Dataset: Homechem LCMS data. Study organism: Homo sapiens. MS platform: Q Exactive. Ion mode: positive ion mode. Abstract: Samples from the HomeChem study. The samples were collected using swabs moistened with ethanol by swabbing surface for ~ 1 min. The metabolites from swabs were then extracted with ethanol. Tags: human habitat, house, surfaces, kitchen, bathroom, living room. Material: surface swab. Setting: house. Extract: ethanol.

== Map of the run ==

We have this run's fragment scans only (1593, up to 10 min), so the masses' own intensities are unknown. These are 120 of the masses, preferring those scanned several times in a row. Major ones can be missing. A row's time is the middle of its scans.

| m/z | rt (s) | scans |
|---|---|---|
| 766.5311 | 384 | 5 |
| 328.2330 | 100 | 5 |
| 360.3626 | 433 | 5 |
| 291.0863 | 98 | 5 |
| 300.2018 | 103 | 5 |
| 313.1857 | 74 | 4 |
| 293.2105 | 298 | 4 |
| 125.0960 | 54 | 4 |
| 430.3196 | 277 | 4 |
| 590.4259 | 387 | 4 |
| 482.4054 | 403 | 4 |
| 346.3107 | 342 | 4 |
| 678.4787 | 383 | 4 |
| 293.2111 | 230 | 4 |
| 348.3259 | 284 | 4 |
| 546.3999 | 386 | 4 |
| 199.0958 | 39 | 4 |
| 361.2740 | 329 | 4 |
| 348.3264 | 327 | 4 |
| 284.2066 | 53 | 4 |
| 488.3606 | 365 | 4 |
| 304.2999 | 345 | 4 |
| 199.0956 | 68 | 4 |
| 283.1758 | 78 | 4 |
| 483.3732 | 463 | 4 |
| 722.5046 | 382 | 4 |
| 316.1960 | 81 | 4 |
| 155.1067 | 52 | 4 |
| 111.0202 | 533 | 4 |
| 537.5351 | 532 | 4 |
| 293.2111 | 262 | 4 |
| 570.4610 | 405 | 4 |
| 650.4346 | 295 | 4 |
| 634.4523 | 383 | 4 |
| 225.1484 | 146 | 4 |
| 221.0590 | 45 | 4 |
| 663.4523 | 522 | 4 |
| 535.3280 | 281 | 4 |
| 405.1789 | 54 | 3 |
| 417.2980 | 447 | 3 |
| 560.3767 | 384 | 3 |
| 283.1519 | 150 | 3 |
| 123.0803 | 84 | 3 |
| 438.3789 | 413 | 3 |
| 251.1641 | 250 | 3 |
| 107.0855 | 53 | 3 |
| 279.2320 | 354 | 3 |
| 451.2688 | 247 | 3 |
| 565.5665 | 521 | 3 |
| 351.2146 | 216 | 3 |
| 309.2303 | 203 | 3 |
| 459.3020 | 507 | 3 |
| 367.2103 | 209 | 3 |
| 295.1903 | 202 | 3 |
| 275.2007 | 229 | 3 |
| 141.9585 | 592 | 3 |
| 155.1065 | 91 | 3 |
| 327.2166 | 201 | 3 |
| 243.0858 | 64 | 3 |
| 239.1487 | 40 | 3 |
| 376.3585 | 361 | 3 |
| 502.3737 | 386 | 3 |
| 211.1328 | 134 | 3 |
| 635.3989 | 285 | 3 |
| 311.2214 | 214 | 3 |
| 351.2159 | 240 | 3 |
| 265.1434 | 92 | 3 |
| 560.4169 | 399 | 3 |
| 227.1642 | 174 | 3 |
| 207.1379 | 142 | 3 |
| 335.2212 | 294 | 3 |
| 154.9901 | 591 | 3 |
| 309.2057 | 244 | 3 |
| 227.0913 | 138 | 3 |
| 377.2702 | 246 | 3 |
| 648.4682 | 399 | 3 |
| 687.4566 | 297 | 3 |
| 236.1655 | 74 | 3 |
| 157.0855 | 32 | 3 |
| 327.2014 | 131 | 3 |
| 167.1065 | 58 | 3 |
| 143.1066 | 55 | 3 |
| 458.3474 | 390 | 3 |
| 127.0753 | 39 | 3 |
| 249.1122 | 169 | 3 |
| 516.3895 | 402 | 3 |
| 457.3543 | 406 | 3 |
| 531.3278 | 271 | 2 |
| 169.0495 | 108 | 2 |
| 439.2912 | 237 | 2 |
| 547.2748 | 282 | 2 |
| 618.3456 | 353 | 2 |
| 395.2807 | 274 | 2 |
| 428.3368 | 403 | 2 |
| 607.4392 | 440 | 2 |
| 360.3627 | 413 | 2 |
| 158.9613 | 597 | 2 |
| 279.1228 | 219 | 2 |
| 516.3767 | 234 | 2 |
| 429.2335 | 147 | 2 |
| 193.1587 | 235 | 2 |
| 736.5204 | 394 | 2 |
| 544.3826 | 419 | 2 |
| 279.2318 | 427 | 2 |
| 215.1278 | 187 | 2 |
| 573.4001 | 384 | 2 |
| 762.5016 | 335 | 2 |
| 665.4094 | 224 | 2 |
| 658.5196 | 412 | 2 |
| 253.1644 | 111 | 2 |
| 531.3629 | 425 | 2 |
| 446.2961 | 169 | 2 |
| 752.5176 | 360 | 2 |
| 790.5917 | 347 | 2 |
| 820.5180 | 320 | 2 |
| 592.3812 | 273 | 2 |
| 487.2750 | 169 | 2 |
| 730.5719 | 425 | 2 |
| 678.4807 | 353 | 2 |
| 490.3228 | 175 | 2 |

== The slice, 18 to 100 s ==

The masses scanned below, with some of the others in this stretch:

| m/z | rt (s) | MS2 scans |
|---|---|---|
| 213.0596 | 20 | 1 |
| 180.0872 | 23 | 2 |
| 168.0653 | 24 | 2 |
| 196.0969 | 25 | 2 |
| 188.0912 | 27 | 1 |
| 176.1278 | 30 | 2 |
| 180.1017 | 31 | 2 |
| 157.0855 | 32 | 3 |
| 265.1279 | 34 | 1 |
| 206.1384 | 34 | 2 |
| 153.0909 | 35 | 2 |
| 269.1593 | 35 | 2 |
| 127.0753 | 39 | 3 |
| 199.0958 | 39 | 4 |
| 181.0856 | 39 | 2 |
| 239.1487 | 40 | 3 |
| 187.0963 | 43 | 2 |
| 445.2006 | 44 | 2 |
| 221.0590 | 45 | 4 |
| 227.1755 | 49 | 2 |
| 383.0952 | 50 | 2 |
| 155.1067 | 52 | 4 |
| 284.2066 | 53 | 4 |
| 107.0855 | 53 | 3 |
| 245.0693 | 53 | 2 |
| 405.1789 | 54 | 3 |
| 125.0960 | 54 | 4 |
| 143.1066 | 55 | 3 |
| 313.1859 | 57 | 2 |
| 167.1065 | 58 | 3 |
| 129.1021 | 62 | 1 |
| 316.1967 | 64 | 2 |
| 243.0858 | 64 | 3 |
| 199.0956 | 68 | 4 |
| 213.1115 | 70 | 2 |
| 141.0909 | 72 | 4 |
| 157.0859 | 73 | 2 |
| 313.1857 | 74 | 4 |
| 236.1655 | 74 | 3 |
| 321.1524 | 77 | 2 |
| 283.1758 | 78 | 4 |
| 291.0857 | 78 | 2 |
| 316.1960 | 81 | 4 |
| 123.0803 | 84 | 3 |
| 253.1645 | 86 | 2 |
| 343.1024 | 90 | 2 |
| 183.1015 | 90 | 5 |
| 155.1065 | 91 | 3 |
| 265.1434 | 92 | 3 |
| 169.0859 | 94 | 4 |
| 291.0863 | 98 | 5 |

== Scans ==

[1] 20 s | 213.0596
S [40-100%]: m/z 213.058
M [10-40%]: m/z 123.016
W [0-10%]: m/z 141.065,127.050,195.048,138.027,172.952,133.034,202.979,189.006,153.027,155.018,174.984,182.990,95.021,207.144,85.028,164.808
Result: Neutral losses: H2O to 195.048, C2H5NO2 to 138.027. Fragments with one fitting formula: 141.065 C6H9N2O2+, 127.050 C5H7N2O2+. Formula: undetermined. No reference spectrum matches.

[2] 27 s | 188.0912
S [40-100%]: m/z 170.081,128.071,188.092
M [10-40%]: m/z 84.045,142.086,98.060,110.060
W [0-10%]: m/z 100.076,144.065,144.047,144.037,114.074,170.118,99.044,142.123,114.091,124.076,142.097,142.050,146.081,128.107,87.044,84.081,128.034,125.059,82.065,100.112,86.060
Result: Likely formula C8H13NO4 ([M+H]+, ion C8H14NO4+). (p = 0.74).
Peaks:
- 188.092: C8H14NO4+ precursor
- 170.081: C8H12NO3+ (H2O lost)
- 144.065: C6H10NO3+ (C2H4O lost)
- 142.086: C7H12NO2+ (CH2O2 lost)
- 128.071: C6H10NO2+ (C2H4O2 lost)
- 114.091: C6H12NO+ (C2H2O3 lost)
- 110.060: C6H8NO+ (C2H6O3 lost)
- 100.076: C5H10NO+ (C3H4O3 lost)
- 99.044: C5H7O2+ (C3H7NO2 lost)
- 98.060: C5H8NO+ (C3H6O3 lost)
- 84.045: C4H6NO+

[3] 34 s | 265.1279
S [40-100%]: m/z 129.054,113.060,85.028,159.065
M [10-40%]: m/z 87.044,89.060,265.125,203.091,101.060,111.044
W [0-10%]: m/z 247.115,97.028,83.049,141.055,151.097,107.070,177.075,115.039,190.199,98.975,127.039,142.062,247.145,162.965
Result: Likely formula C11H20O7 ([M+H]+, ion C11H21O7+). Another ion of the same compound would help confirm this. (p = 0.71).
Peaks:
- 203.091: C9H15O5+ (C2H6O2 lost)
- 177.075: C7H13O5+ (C4H8O2 lost)
- 159.065: C7H11O4+
- 151.097: C6H15O4+
- 141.055: C7H9O3+
- 129.054: C6H9O3+
- 127.039: C6H7O3+
- 115.039: C5H7O3+
- 113.060: C6H9O2+
- 111.044: C6H7O2+
- 107.070: C4H11O3+
- 101.060: C5H9O2+
- 97.028: C5H5O2+
- 89.060: C4H9O2+
- 87.044: C4H7O2+
- 85.028: C4H5O2+
- 83.049: C5H7O+

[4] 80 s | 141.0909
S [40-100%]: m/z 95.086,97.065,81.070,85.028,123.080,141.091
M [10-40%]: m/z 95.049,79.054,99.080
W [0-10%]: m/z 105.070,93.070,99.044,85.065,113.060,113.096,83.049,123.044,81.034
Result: The ion is C8H13O2+. (p = 1.00).
Peaks:
- 141.091: C8H13O2+ precursor
- 123.080: C8H11O+ (H2O lost)
- 105.070: C8H9+ (2 H2O lost)
- 99.080: C6H11O+ (C2H2O lost)
- 99.044: C5H7O2+ (C3H6 lost)
- 97.065: C6H9O+ (C2H4O lost)
- 95.086: C7H11+ (CH2O2 lost)
- 95.049: C6H7O+ (C2H6O lost)
- 93.070: C7H9+ (CH4O2 lost)
- 85.065: C5H9O+ (C3H4O lost)
- 85.028: C4H5O2+ (C4H8 lost)
- 81.070: C6H9+ (C2H4O2 lost)
- 79.054: C6H7+ (C2H6O2 lost)

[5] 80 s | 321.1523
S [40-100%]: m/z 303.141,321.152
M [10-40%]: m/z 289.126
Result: The ion is C12H26NaO8+. Another ion of the same compound would help confirm this. (p = 0.92).
Peaks:
- 321.152: C12H26NaO8+ precursor
- 303.141: C12H24NaO7+ (H2O lost)
- 289.126: C11H22NaO7+ (CH4O lost)

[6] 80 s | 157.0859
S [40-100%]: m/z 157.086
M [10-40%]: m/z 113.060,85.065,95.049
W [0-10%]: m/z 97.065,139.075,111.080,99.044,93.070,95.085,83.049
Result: The ion is C8H13O3+. (p = 1.00).
Peaks:
- 157.086: C8H13O3+ precursor
- 139.075: C8H11O2+ (H2O lost)
- 113.060: C6H9O2+ (C2H4O lost)
- 111.080: C7H11O+ (CH2O2 lost)
- 99.044: C5H7O2+ (C3H6O lost)
- 97.065: C6H9O+ (C2H4O2 lost)
- 95.049: C6H7O+ (C2H6O2 lost)
- 93.070: C7H9+ (CH2O2 + H2O lost)
- 85.065: C5H9O+ (C3H4O2 lost)

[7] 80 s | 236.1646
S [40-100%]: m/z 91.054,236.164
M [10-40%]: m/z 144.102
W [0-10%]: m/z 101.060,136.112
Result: Likely formula C14H22NO2 ([M]+, ion C14H22NO2+). (p = 0.72).
Chance of each structure for C14H22NO2 [M]+:
- 17% C[N+](C)(CCCCC(=O)O)Cc1ccccc1 (in silico)
- 83% not listed
Peaks:
- 236.164: C14H22NO2+ precursor
- 144.102: C7H14NO2+ (C7H8 lost)
- 101.060: C5H9O2+
- 91.054: C7H7+

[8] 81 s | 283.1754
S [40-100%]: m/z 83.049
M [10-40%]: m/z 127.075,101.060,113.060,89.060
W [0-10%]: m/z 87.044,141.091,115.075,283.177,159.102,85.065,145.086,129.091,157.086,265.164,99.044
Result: Likely formula C12H26O7 ([M+H]+, ion C12H27O7+). (p = 0.96).
Peaks:
- 283.177: C12H27O7+ precursor
- 145.086: C7H13O3+
- 141.091: C8H13O2+
- 127.075: C7H11O2+
- 115.075: C6H11O2+
- 113.060: C6H9O2+
- 101.060: C5H9O2+
- 89.060: C4H9O2+
- 87.044: C4H7O2+
- 85.065: C5H9O+
- 83.049: C5H7O+

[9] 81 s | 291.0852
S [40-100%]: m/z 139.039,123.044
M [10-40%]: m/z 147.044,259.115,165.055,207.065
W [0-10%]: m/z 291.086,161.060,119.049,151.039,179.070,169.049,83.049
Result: C15H14O6, seen as [M+H]+. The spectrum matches epicatechin, Oc1cc(O)c2c(c1)OC(c1ccc(O)c(O)c1)C(O)C2 (MSI level 2). The spectrum does not separate it from 3`,4,4`,5,7-Pentahydroxyflavan (Oc1cc(O)c2c(c1)OC(c1ccc(O)c(O)c1)CC2O).
Peaks:
- 291.086: C15H15O6+ precursor
- 207.065: C11H11O4+ (C4H4O2 lost)
- 179.070: C10H11O3+
- 169.049: C8H9O4+
- 165.055: C9H9O3+
- 161.060: C10H9O2+
- 151.039: C8H7O3+
- 147.044: C9H7O2+
- 139.039: C7H7O3+
- 123.044: C7H7O2+
- 119.049: C8H7O+

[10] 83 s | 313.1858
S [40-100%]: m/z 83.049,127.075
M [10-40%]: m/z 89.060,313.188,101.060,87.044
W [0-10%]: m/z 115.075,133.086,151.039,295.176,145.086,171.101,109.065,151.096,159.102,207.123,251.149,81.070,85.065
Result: Likely formula C13H28O8 ([M+H]+, ion C13H29O8+). (p = 0.99).
Chance of each structure for C13H28O8 [M+H]+:
- 17% pentaerythritol ethoxylate (3/4 EO/OH), OCCOCC(COCCO)(COCCO)COCCO
- 5% OCCOCCOCC(CO)(COCCO)COCCO
- 78% not listed
Peaks:
- 313.188: C13H29O8+ precursor
- 295.176: C13H27O7+ (H2O lost)
- 171.101: C9H15O3+
- 151.039: C8H7O3+
- 145.086: C7H13O3+
- 133.086: C6H13O3+
- 127.075: C7H11O2+
- 115.075: C6H11O2+
- 101.060: C5H9O2+
- 89.060: C4H9O2+
- 87.044: C4H7O2+
- 83.049: C5H7O+

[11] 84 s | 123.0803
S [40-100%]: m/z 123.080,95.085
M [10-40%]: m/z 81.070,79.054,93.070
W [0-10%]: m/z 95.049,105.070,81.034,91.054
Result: The ion is C8H11O+. (p = 1.00).
Peaks:
- 123.080: C8H11O+ precursor
- 105.070: C8H9+ (H2O lost)
- 95.085: C7H11+ (CO lost)
- 95.049: C6H7O+ (C2H4 lost)
- 93.070: C7H9+ (CH2O lost)
- 81.070: C6H9+ (C2H2O lost)
- 81.034: C5H5O+ (C3H6 lost)
- 79.054: C6H7+ (C2H4O lost)

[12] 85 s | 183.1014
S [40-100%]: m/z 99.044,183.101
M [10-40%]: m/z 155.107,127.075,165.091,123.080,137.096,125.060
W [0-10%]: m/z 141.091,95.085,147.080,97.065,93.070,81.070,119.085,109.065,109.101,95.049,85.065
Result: The ion is C10H15O3+. (p = 1.00).
Peaks:
- 183.101: C10H15O3+ precursor
- 165.091: C10H13O2+ (H2O lost)
- 155.107: C9H15O2+ (CO lost)
- 147.080: C10H11O+ (2 H2O lost)
- 141.091: C8H13O2+ (C2H2O lost)
- 137.096: C9H13O+ (CH2O2 lost)
- 127.075: C7H11O2+ (C3H4O lost)
- 125.060: C7H9O2+ (C3H6O lost)
- 123.080: C8H11O+ (C2H4O2 lost)
- 99.044: C5H7O2+ (C5H8O lost)
- 97.065: C6H9O+ (C4H6O2 lost)
- 95.085: C7H11+ (C3H4O3 lost)
- 93.070: C7H9+ (C3H6O3 lost)
- 81.070: C6H9+

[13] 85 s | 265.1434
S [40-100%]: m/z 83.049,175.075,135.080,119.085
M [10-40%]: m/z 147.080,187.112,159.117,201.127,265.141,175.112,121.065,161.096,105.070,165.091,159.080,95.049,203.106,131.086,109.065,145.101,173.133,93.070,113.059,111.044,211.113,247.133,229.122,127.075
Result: The ion is C15H21O4+. (p = 1.00).
Peaks:
- 265.141: C15H21O4+ precursor
- 247.133: C15H19O3+ (H2O lost)
- 229.122: C15H17O2+ (2 H2O lost)
- 211.113: C15H15O+ (3 H2O lost)
- 203.106: C13H15O2+ (C2H6O2 lost)
- 201.127: C14H17O+ (CH2O2 + H2O lost)
- 187.112: C13H15O+ (C2H6O3 lost)
- 175.112: C12H15O+ (C3H6O3 lost)
- 175.075: C11H11O2+ (C4H10O2 lost)
- 173.133: C13H17+ (C2H4O4 lost)
- 165.091: C10H13O2+
- 161.096: C11H13O+
- 159.117: C12H15+
- 159.080: C11H11O+
- 147.080: C10H11O+
- 145.101: C11H13+
- 135.080: C9H11O+
- 131.086: C10H11+
- 127.075: C7H11O2+
- 121.065: C8H9O+
- 119.085: C9H11+
- 113.059: C6H9O2+
- 111.044: C6H7O2+
- 109.065: C7H9O+
- 105.070: C8H9+
- 95.049: C6H7O+
- 93.070: C7H9+
- 83.049: C5H7O+

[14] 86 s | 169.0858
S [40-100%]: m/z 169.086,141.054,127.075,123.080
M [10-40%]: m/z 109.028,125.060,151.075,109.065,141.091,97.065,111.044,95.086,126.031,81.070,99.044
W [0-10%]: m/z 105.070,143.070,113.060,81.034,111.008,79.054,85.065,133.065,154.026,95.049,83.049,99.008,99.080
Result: The ion is C9H13O3+. (p = 1.00).
Peaks:
- 169.086: C9H13O3+ precursor
- 151.075: C9H11O2+ (H2O lost)
- 143.070: C7H11O3+ (C2H2 lost)
- 141.091: C8H13O2+ (CO lost)
- 141.054: C7H9O3+ (C2H4 lost)
- 133.065: C9H9O+ (2 H2O lost)
- 127.075: C7H11O2+ (C2H2O lost)
- 126.031: C6H6O3+•
- 125.060: C7H9O2+ (C2H4O lost)
- 123.080: C8H11O+ (CH2O2 lost)
- 113.060: C6H9O2+ (C3H4O lost)
- 111.044: C6H7O2+ (C3H6O lost)
- 111.008: C5H3O3+ (C4H10 lost)
- 109.065: C7H9O+ (C2H4O2 lost)
- 109.028: C6H5O2+ (C3H8O lost)
- 105.070: C8H9+ (CH2O2 + H2O lost)
- 99.044: C5H7O2+ (C4H6O lost)
- 97.065: C6H9O+ (C3H4O2 lost)
- 95.086: C7H11+ (C2H2O3 lost)
- 95.049: C6H7O+ (C3H6O2 lost)
- 85.065: C5H9O+ (C4H4O2 lost)
- 81.070: C6H9+ (C3H4O3 lost)
- 81.034: C5H5O+ (C4H8O2 lost)
- 79.054: C6H7+ (C3H6O3 lost)

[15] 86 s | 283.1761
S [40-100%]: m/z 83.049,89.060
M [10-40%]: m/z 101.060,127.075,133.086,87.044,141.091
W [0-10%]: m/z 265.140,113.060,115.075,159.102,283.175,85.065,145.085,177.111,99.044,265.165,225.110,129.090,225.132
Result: Likely formula C12H26O7 ([M+H]+, ion C12H27O7+). (p = 0.96).
Peaks:
- 283.175: C12H27O7+ precursor
- 141.091: C8H13O2+
- 133.086: C6H13O3+
- 127.075: C7H11O2+
- 115.075: C6H11O2+
- 113.060: C6H9O2+
- 101.060: C5H9O2+
- 89.060: C4H9O2+
- 87.044: C4H7O2+
- 83.049: C5H7O+

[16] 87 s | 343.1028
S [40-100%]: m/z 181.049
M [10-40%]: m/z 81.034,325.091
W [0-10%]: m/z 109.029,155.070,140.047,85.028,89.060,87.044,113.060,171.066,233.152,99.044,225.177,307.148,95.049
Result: The ion is C15H19O9+. (p = 1.00).
Peaks:
- 325.091: C15H17O8+ (H2O lost)
- 181.049: C9H9O4+
- 155.070: C8H11O3+
- 109.029: C6H5O2+
- 85.028: C4H5O2+
- 81.034: C5H5O+

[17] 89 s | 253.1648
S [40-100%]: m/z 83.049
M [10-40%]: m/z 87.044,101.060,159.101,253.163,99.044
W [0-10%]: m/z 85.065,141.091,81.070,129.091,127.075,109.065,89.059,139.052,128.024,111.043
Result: Likely formula C11H24O6 ([M+H]+, ion C11H25O6+). (p = 0.95).
Peaks:
- 253.163: C11H25O6+ precursor
- 159.101: C8H15O3+
- 141.091: C8H13O2+
- 129.091: C7H13O2+
- 127.075: C7H11O2+
- 111.043: C6H7O2+
- 109.065: C7H9O+
- 101.060: C5H9O2+
- 99.044: C5H7O2+
- 89.059: C4H9O2+
- 87.044: C4H7O2+
- 85.065: C5H9O+
- 83.049: C5H7O+
- 81.070: C6H9+

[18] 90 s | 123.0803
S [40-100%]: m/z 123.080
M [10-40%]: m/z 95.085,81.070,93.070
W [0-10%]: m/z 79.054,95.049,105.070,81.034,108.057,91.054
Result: The ion is C8H11O+. (p = 1.00).
Peaks:
- 123.080: C8H11O+ precursor
- 105.070: C8H9+ (H2O lost)
- 95.085: C7H11+ (CO lost)
- 95.049: C6H7O+ (C2H4 lost)
- 93.070: C7H9+ (CH2O lost)
- 91.054: C7H7+ (CH4O lost)
- 81.070: C6H9+ (C2H2O lost)
- 81.034: C5H5O+ (C3H6 lost)
- 79.054: C6H7+ (C2H4O lost)

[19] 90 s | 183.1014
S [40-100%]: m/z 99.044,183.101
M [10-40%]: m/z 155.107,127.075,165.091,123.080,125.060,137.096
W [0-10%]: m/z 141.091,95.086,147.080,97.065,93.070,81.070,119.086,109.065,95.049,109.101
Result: The ion is C10H15O3+. (p = 1.00).
Peaks:
- 183.101: C10H15O3+ precursor
- 165.091: C10H13O2+ (H2O lost)
- 155.107: C9H15O2+ (CO lost)
- 147.080: C10H11O+ (2 H2O lost)
- 141.091: C8H13O2+ (C2H2O lost)
- 137.096: C9H13O+ (CH2O2 lost)
- 127.075: C7H11O2+ (C3H4O lost)
- 125.060: C7H9O2+ (C3H6O lost)
- 123.080: C8H11O+ (C2H4O2 lost)
- 99.044: C5H7O2+ (C5H8O lost)
- 97.065: C6H9O+ (C4H6O2 lost)
- 95.086: C7H11+ (C3H4O3 lost)
- 93.070: C7H9+ (C3H6O3 lost)

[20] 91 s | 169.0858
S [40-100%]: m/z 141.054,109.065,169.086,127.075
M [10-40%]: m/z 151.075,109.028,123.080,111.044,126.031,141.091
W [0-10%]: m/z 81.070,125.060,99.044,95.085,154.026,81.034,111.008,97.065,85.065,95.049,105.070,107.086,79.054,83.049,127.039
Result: The ion is C9H13O3+. (p = 1.00).
Peaks:
- 169.086: C9H13O3+ precursor
- 151.075: C9H11O2+ (H2O lost)
- 141.091: C8H13O2+ (CO lost)
- 141.054: C7H9O3+ (C2H4 lost)
- 127.075: C7H11O2+ (C2H2O lost)
- 126.031: C6H6O3+•
- 125.060: C7H9O2+ (C2H4O lost)
- 123.080: C8H11O+ (CH2O2 lost)
- 111.044: C6H7O2+ (C3H6O lost)
- 111.008: C5H3O3+ (C4H10 lost)
- 109.065: C7H9O+ (C2H4O2 lost)
- 109.028: C6H5O2+ (C3H8O lost)
- 99.044: C5H7O2+ (C4H6O lost)
- 97.065: C6H9O+ (C3H4O2 lost)
- 95.085: C7H11+ (C2H2O3 lost)
- 81.070: C6H9+ (C3H4O3 lost)
- 81.034: C5H5O+ (C4H8O2 lost)

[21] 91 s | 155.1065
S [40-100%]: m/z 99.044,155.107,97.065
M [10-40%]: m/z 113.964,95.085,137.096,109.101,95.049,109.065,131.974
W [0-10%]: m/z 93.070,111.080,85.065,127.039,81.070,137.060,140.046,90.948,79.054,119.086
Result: The ion is C9H15O2+. (p = 1.00).
Peaks:
- 155.107: C9H15O2+ precursor
- 137.096: C9H13O+ (H2O lost)
- 111.080: C7H11O+ (C2H4O lost)
- 109.101: C8H13+ (CH2O2 lost)
- 109.065: C7H9O+ (C2H6O lost)
- 99.044: C5H7O2+ (C4H8 lost)
- 97.065: C6H9O+ (C3H6O lost)
- 95.085: C7H11+ (C2H4O2 lost)
- 95.049: C6H7O+ (C3H8O lost)
- 93.070: C7H9+ (C2H6O2 lost)
- 85.065: C5H9O+ (C4H6O lost)
- 81.070: C6H9+ (C3H6O2 lost)

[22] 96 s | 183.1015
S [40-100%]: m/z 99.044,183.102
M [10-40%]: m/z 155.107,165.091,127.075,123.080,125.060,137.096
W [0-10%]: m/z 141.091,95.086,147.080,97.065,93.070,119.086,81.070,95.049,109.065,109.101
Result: The ion is C10H15O3+. (p = 1.00).
Peaks:
- 183.102: C10H15O3+ precursor
- 165.091: C10H13O2+ (H2O lost)
- 155.107: C9H15O2+ (CO lost)
- 147.080: C10H11O+ (2 H2O lost)
- 141.091: C8H13O2+ (C2H2O lost)
- 137.096: C9H13O+ (CH2O2 lost)
- 127.075: C7H11O2+ (C3H4O lost)
- 125.060: C7H9O2+ (C3H6O lost)
- 123.080: C8H11O+ (C2H4O2 lost)
- 119.086: C9H11+ (CH2O2 + H2O lost)
- 99.044: C5H7O2+ (C5H8O lost)
- 97.065: C6H9O+ (C4H6O2 lost)
- 95.086: C7H11+ (C3H4O3 lost)
- 93.070: C7H9+ (C3H6O3 lost)
- 81.070: C6H9+

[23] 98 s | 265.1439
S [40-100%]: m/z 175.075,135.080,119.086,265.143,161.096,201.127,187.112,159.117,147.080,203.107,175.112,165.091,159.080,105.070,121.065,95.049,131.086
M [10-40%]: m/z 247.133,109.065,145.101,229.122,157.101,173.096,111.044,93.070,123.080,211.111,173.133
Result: The ion is C15H21O4+. (p = 1.00).
Peaks:
- 265.143: C15H21O4+ precursor
- 247.133: C15H19O3+ (H2O lost)
- 229.122: C15H17O2+ (2 H2O lost)
- 211.111: C15H15O+ (3 H2O lost)
- 203.107: C13H15O2+ (C2H6O2 lost)
- 201.127: C14H17O+ (CH2O2 + H2O lost)
- 187.112: C13H15O+ (C2H6O3 lost)
- 175.112: C12H15O+ (C3H6O3 lost)
- 175.075: C11H11O2+ (C4H10O2 lost)
- 173.133: C13H17+ (C2H4O4 lost)
- 173.096: C12H13O+ (C3H8O3 lost)
- 165.091: C10H13O2+
- 161.096: C11H13O+
- 159.117: C12H15+
- 159.080: C11H11O+
- 157.101: C12H13+
- 147.080: C10H11O+
- 145.101: C11H13+
- 135.080: C9H11O+
- 131.086: C10H11+
- 123.080: C8H11O+
- 121.065: C8H9O+
- 119.086: C9H11+
- 111.044: C6H7O2+
- 109.065: C7H9O+
- 105.070: C8H9+
- 95.049: C6H7O+
- 93.070: C7H9+

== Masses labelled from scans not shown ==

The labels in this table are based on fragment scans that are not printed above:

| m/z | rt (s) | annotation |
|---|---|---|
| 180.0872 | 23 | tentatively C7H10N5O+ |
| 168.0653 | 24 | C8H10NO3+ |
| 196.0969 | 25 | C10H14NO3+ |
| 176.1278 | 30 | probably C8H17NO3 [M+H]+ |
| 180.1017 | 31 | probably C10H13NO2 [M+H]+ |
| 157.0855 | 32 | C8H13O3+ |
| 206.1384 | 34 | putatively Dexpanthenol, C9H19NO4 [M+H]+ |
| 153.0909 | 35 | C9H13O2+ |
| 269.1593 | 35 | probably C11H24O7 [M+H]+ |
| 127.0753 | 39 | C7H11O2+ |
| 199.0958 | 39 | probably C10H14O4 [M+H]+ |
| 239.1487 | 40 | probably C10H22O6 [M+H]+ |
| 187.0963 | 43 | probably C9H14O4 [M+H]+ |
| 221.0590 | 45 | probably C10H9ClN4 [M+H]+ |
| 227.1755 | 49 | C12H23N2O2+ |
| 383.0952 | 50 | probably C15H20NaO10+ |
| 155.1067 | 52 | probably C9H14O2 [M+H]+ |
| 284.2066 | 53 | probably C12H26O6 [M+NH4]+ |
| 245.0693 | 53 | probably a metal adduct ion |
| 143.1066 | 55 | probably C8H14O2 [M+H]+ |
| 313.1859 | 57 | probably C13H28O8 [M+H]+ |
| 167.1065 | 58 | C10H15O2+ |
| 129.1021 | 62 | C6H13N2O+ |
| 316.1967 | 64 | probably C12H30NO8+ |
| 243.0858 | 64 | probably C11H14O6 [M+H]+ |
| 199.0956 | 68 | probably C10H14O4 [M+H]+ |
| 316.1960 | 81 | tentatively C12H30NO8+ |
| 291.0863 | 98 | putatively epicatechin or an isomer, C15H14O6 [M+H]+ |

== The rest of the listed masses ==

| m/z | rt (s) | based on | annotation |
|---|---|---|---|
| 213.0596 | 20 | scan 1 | not assigned |
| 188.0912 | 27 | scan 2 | probably C8H13NO4 [M+H]+ |
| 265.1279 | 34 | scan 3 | probably C11H20O7 [M+H]+ |
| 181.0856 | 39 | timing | probably [M+H-H2O]+ of the molecule that gives 199.0958 (C10H14O4) |
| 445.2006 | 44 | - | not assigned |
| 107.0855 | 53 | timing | probably [M+H-2H2O]+ of the molecule that gives 143.1066 (C8H14O2) |
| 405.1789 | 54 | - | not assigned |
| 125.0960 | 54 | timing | probably [M+H-H2O]+ of the molecule that gives 143.1066 (C8H14O2) |
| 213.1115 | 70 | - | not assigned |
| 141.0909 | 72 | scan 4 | C8H13O2+ |
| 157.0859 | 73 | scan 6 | C8H13O3+ |
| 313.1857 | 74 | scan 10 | probably C13H28O8 [M+H]+ |
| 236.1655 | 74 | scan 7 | probably C14H22NO2 [M]+ |
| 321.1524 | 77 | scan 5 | probably C12H26NaO8+ |
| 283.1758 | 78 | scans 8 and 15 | probably C12H26O7 [M+H]+ |
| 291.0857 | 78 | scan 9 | putatively epicatechin or an isomer, C15H14O6 [M+H]+ |
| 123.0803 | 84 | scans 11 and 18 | C8H11O+ |
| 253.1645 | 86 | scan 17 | probably C11H24O6 [M+H]+ |
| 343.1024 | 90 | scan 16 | C15H19O9+ |
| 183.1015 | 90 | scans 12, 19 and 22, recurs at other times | C10H15O3+ (perhaps background, or a peak's tail) |
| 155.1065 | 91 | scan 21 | C9H15O2+ |
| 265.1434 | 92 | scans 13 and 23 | C15H21O4+ |
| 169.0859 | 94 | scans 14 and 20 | C9H13O3+ |

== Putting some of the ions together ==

- At 39 s, 2 masses probably come from one molecule, C10H14O4: 199.0958 [M+H]+ and 181.0856 [M+H-H2O]+.
- At 55 s, 3 masses probably come from one molecule, C8H14O2: 143.1066 [M+H]+, 125.0960 [M+H-H2O]+ and 107.0855 [M+H-2H2O]+.